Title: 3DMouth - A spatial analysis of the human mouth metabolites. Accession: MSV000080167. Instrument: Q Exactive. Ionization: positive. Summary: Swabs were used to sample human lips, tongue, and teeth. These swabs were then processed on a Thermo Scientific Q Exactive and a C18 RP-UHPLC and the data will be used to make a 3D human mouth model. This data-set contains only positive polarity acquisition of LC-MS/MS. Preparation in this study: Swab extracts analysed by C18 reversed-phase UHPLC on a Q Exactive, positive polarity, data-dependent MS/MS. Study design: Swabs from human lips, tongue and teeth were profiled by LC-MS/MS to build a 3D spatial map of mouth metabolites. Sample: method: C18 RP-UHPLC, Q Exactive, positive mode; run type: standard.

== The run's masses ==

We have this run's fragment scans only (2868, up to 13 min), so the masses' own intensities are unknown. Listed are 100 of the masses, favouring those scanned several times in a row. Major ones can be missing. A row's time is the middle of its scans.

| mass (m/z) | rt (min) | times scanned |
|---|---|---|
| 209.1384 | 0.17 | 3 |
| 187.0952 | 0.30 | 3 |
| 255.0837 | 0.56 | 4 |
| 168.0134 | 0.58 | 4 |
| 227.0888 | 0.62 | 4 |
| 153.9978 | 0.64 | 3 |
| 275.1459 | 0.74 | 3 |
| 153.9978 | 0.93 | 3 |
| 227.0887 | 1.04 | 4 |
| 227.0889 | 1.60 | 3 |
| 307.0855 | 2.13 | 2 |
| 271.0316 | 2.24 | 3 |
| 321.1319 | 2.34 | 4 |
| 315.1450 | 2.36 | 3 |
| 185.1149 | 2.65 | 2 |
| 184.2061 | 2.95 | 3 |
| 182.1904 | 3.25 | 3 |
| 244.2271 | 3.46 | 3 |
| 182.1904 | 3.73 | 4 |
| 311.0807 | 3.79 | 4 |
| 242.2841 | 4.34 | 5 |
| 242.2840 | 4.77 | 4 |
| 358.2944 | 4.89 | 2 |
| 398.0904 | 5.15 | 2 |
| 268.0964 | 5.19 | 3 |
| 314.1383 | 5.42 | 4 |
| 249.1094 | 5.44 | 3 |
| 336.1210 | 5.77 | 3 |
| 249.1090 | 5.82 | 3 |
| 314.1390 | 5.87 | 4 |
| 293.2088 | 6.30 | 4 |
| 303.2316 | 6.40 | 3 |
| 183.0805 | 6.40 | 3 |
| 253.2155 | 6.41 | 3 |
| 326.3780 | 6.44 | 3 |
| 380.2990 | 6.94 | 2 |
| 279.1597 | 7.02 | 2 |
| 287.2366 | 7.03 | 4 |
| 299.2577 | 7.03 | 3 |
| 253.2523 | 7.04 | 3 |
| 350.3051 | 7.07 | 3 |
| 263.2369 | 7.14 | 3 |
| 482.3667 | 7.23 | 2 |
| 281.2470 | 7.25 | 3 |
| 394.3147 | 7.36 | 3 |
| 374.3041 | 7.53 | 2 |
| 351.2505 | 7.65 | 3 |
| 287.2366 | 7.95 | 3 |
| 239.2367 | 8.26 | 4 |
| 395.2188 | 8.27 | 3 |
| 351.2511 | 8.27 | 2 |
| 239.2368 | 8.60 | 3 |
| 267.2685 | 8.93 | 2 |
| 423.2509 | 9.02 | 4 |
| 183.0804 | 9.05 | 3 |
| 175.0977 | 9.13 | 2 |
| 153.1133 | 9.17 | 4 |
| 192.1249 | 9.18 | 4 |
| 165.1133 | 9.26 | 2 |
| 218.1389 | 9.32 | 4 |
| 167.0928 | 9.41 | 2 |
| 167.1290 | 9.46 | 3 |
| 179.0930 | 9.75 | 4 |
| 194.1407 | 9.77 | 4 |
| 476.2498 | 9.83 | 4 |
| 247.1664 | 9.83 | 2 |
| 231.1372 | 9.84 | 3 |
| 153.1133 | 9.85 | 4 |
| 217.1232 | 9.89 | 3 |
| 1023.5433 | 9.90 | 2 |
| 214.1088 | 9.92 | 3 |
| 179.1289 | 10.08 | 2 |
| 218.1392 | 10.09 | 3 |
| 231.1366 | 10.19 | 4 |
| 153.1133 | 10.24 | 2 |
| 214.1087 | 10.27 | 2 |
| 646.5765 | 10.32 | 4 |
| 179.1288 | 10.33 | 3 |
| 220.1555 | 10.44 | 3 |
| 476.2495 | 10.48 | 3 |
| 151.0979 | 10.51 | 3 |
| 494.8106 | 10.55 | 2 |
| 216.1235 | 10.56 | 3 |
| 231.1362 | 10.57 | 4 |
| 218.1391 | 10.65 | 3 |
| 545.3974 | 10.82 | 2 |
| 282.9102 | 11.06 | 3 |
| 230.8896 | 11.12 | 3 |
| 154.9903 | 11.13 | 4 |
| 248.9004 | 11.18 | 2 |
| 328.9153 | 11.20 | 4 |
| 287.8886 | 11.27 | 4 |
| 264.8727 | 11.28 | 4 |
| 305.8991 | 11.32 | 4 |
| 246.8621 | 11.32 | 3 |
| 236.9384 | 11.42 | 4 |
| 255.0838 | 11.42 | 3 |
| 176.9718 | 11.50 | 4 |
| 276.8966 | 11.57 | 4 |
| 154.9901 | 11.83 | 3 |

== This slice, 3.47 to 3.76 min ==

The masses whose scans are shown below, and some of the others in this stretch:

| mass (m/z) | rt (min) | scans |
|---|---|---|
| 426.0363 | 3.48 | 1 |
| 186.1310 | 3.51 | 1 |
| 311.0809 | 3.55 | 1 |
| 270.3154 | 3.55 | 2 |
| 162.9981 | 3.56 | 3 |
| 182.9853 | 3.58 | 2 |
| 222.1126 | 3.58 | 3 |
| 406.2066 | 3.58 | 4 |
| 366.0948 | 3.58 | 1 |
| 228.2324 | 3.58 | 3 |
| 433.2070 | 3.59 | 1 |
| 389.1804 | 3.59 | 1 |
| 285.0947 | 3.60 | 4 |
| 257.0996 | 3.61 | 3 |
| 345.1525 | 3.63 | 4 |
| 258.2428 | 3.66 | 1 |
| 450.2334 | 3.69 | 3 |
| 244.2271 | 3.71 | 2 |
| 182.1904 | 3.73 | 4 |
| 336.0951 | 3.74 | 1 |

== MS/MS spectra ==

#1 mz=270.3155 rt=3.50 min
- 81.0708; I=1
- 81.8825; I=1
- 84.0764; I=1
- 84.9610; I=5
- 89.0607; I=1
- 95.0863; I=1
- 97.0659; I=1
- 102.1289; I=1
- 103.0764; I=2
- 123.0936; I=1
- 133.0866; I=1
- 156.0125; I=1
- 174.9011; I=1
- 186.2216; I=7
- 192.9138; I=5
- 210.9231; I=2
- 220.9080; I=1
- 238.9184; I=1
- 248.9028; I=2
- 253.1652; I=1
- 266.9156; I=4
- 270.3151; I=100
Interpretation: Best ion formula, uncertain: C18H40N+. A better scan would help confirm this.

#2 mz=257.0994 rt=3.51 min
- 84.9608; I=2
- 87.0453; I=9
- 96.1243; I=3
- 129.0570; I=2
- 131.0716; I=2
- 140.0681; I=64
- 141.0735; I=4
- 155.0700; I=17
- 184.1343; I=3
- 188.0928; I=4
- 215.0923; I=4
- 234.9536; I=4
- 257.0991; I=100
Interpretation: Composition C10H18NaO6+; not identified further. This ion alone may not settle the call.

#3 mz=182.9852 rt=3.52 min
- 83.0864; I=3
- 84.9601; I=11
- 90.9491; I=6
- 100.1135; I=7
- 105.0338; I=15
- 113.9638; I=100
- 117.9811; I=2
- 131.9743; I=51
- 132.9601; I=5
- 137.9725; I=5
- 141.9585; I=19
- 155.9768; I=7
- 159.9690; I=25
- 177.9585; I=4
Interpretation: Reads as inorganic or metal-containing ion.

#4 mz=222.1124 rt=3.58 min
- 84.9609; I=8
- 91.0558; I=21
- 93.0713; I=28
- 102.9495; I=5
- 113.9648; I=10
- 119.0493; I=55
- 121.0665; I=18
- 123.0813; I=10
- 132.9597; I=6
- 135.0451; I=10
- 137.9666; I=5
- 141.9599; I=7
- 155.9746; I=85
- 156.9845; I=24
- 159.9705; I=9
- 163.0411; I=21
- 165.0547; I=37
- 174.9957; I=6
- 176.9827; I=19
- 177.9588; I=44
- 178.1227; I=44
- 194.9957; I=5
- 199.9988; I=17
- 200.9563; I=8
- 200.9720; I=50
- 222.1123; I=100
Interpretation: Composition C12H16NO3+; not identified further.

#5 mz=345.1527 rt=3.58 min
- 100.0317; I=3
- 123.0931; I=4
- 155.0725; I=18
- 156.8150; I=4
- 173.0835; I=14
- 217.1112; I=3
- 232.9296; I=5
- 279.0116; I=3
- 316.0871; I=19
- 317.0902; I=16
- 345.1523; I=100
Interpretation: Composition C14H26NaO8+; not identified further. This ion alone may not settle the call.

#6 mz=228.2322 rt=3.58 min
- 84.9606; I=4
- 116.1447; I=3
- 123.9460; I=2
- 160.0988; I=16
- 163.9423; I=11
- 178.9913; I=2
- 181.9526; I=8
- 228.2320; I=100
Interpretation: Best ion formula, uncertain: C14H30NO+.

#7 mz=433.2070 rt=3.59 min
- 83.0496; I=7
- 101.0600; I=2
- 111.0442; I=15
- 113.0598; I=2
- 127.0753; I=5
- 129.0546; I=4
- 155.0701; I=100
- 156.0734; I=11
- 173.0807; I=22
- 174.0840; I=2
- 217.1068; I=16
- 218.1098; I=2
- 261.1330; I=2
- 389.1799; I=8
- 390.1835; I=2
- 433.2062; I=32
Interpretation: Tentatively 1,4,7,14,17,20-hexaoxacyclohexacosane-8,13,21,26-tetrone, O=C1CCCCC(=O)OCCOCCOC(=O)CCCCC(=O)OCCOCCO1 (C20H32O10, [M+H]+). Likely class: Carboxylic acids and derivatives.
Structure candidates for C20H32O10 [M+H]+, most likely first: 1,4,7,14,17,20-hexaoxacyclohexacosane-8,13,21,26-tetrone, O=C1CCCCC(=O)OCCOCCOC(=O)CCCCC(=O)OCCOCCO1, p=67%; not listed, p=33%
Annotated peaks: m/z 83.0496 C5H7O+; m/z 111.0442 C6H7O2+; m/z 127.0753 C7H11O2+; m/z 155.0701 C8H11O3+; m/z 173.0807 C8H13O4+; m/z 217.1068 C10H17O5+; m/z 389.1799 C18H29O9+; m/z 433.2062 C20H33O10+ precursor

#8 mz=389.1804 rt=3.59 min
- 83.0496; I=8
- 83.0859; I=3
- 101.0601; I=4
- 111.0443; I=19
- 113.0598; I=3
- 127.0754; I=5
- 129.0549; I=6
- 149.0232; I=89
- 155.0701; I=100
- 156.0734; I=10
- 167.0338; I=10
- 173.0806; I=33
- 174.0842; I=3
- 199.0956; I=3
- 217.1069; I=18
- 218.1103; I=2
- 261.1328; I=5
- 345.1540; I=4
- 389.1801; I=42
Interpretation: Tentatively 1,4,7,14,17-pentaoxacyclotricosane-8,13,18,23-tetrone, O=C1CCCCC(=O)OCCOC(=O)CCCCC(=O)OCCOCCO1 (C18H28O9, [M+H]+).
Structure candidates for C18H28O9 [M+H]+, most likely first: 1,4,7,14,17-pentaoxacyclotricosane-8,13,18,23-tetrone, O=C1CCCCC(=O)OCCOC(=O)CCCCC(=O)OCCOCCO1, p=65%; not listed, p=35%
Annotated peaks: m/z 83.0496 C5H7O+; m/z 101.0601 C5H9O2+; m/z 111.0443 C6H7O2+; m/z 127.0754 C7H11O2+; m/z 129.0549 C6H9O3+; m/z 149.0232 C8H5O3+; m/z 155.0701 C8H11O3+; m/z 167.0338 C8H7O4+; m/z 173.0806 C8H13O4+; m/z 217.1069 C10H17O5+; m/z 261.1328 C12H21O6+; m/z 345.1540 C16H25O8+; m/z 389.1801 C18H29O9+ precursor

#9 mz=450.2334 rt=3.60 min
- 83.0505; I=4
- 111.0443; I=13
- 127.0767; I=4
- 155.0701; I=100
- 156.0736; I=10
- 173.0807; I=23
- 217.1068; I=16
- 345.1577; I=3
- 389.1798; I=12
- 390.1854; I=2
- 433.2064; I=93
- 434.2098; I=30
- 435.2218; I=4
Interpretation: [M+NH4]+ of C20H32O10, probably 1,4,7,14,17,20-hexaoxacyclohexacosane-8,13,21,26-tetrone, O=C1CCCCC(=O)OCCOCCOC(=O)CCCCC(=O)OCCOCCO1. Likely class: Carboxylic acids and derivatives.
Structure candidates for C20H32O10 [M+NH4]+, most likely first: 1,4,7,14,17,20-hexaoxacyclohexacosane-8,13,21,26-tetrone, O=C1CCCCC(=O)OCCOCCOC(=O)CCCCC(=O)OCCOCCO1, p=74%; not listed, p=26%
Annotated peaks: m/z 83.0505 C5H7O+; m/z 111.0443 C6H7O2+; m/z 127.0767 C7H11O2+; m/z 155.0701 C8H11O3+; m/z 173.0807 C8H13O4+; m/z 217.1068 C10H17O5+; m/z 389.1798 C18H29O9+; m/z 433.2064 C20H33O10+

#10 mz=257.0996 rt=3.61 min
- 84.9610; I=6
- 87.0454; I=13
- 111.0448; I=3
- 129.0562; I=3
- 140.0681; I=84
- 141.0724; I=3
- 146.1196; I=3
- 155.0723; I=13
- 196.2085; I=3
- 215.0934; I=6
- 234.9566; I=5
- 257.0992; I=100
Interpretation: Composition C10H18NaO6+; not identified further. This ion alone may not settle the call.

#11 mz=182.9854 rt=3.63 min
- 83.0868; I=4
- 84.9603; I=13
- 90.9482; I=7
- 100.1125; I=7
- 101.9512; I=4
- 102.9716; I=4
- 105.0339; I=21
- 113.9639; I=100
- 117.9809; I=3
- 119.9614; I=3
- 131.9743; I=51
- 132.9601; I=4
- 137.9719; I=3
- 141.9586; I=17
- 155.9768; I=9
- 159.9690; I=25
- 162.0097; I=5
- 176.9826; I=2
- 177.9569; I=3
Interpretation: Reads as inorganic or metal-containing ion.

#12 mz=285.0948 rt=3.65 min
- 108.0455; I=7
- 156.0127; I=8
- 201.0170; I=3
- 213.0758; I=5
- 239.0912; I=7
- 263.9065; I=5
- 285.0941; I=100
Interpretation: Best ion formula, uncertain: C11H18NaO7+. This ion alone may not settle the call.

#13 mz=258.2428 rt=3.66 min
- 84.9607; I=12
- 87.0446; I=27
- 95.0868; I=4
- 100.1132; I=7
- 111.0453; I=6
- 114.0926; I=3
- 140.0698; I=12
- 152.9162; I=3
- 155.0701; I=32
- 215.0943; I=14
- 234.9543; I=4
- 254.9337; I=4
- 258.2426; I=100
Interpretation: Best ion formula, uncertain: C15H32NO2+.

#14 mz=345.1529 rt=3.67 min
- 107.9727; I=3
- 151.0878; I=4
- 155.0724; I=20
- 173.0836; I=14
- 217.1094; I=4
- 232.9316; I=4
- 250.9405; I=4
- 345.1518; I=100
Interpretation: Composition C14H26NaO8+; not identified further. This ion alone may not settle the call.

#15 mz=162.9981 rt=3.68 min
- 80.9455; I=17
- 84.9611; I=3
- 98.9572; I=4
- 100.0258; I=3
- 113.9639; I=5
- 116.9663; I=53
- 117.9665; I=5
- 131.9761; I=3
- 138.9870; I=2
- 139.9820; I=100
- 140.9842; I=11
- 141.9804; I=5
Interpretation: Reads as inorganic or metal-containing ion.

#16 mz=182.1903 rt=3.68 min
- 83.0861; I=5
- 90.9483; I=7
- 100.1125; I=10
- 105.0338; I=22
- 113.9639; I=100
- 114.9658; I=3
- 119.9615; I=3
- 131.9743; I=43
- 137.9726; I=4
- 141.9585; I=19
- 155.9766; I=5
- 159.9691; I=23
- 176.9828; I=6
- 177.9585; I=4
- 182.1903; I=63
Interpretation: Composition C12H24N+; not identified further. Much of the strong signal is not assigned to this ion.

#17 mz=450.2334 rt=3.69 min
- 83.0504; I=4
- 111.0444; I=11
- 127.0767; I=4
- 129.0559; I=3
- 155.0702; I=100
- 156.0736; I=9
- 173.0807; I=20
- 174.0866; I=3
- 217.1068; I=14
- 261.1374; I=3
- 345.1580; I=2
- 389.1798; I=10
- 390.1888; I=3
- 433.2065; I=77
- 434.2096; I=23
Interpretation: [M+NH4]+ of C20H32O10, probably 1,4,7,14,17,20-hexaoxacyclohexacosane-8,13,21,26-tetrone, O=C1CCCCC(=O)OCCOCCOC(=O)CCCCC(=O)OCCOCCO1. Likely class: Carboxylic acids and derivatives.
Structure candidates for C20H32O10 [M+NH4]+, most likely first: 1,4,7,14,17,20-hexaoxacyclohexacosane-8,13,21,26-tetrone, O=C1CCCCC(=O)OCCOCCOC(=O)CCCCC(=O)OCCOCCO1, p=74%; not listed, p=26%
Annotated peaks: m/z 83.0504 C5H7O+; m/z 111.0444 C6H7O2+; m/z 155.0702 C8H11O3+; m/z 173.0807 C8H13O4+; m/z 217.1068 C10H17O5+; m/z 389.1798 C18H29O9+; m/z 433.2065 C20H33O10+

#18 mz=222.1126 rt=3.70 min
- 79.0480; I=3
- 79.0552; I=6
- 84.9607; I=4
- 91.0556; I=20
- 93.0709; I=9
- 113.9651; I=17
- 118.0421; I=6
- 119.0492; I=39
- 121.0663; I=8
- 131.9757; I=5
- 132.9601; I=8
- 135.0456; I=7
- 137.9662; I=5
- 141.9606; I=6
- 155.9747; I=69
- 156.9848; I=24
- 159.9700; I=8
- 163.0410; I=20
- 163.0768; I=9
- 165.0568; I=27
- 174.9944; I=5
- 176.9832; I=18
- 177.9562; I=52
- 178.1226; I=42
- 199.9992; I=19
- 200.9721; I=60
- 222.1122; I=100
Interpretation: Composition C12H16NO3+; not identified further. Much of the strong signal is not assigned to this ion.

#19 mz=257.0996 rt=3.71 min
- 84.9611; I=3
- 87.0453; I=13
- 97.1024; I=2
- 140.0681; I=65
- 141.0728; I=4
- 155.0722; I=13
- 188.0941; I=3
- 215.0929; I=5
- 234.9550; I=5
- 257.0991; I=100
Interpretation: Composition C10H18NaO6+; not identified further. This ion alone may not settle the call.

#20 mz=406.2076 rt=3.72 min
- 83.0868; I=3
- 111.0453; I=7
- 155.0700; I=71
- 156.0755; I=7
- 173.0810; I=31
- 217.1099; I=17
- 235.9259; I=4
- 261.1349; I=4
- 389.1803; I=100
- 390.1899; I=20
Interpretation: [M+NH4]+ of C18H28O9; a weak lead is 1,4,7,14,17-pentaoxacyclotricosane-8,13,18,23-tetrone, O=C1CCCCC(=O)OCCOC(=O)CCCCC(=O)OCCOCCO1 or something close to it. Likely class: Carboxylic acids and derivatives.
Structure candidates for C18H28O9 [M+NH4]+, most likely first: 1,4,7,14,17-pentaoxacyclotricosane-8,13,18,23-tetrone, O=C1CCCCC(=O)OCCOC(=O)CCCCC(=O)OCCOCCO1, p=38%; not listed, p=62%
Annotated peaks: m/z 111.0453 C6H7O2+; m/z 155.0700 C8H11O3+; m/z 173.0810 C8H13O4+; m/z 261.1349 C12H21O6+; m/z 389.1803 C18H29O9+

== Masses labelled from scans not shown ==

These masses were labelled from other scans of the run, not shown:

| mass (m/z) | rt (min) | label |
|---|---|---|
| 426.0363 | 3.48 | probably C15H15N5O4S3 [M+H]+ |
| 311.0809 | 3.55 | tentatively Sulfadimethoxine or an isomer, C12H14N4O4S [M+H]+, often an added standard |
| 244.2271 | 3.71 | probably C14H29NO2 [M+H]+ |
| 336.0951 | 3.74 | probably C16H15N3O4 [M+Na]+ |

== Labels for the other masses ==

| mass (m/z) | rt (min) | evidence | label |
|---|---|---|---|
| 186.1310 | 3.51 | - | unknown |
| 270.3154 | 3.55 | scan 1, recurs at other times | tentatively C18H40N+ (perhaps background, or a peak's tail) |
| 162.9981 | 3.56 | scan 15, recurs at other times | probably an inorganic or metal-containing ion (perhaps background, or a peak's tail) |
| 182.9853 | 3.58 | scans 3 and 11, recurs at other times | probably an inorganic or metal-containing ion (perhaps background, or a peak's tail) |
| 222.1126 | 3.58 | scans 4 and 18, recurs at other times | probably C12H16NO3+ (perhaps background, or a peak's tail) |
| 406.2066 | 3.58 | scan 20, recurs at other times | tentatively 1,4,7,14,17-pentaoxacyclotricosane-8,13,18,23-tetrone or an isomer, C18H28O9 [M+NH4]+, usually a lab contaminant (perhaps background, or a peak's tail) |
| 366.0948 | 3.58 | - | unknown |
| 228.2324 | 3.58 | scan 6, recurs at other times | tentatively C14H30NO+ (perhaps background, or a peak's tail) |
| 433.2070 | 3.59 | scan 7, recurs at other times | tentatively 1,4,7,14,17,20-hexaoxacyclohexacosane-8,13,21,26-tetrone, C20H32O10 [M+H]+, usually a lab contaminant (perhaps background, or a peak's tail) |
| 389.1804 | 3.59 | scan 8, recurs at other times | tentatively 1,4,7,14,17-pentaoxacyclotricosane-8,13,18,23-tetrone, C18H28O9 [M+H]+, usually a lab contaminant (perhaps background, or a peak's tail) |
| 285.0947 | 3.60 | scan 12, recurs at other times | tentatively C11H18NaO7+ (perhaps background, or a peak's tail) |
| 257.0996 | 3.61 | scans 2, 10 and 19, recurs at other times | probably C10H18NaO6+ (perhaps background, or a peak's tail) |
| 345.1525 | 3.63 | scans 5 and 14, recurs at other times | probably C14H26NaO8+ (perhaps background, or a peak's tail) |
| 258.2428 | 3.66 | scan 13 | tentatively C15H32NO2+ |
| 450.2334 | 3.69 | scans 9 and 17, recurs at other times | likely 1,4,7,14,17,20-hexaoxacyclohexacosane-8,13,21,26-tetrone, C20H32O10 [M+NH4]+, usually a lab contaminant (perhaps background, or a peak's tail) |
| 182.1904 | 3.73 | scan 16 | probably C12H24N+ (the spectrum may be mixed) |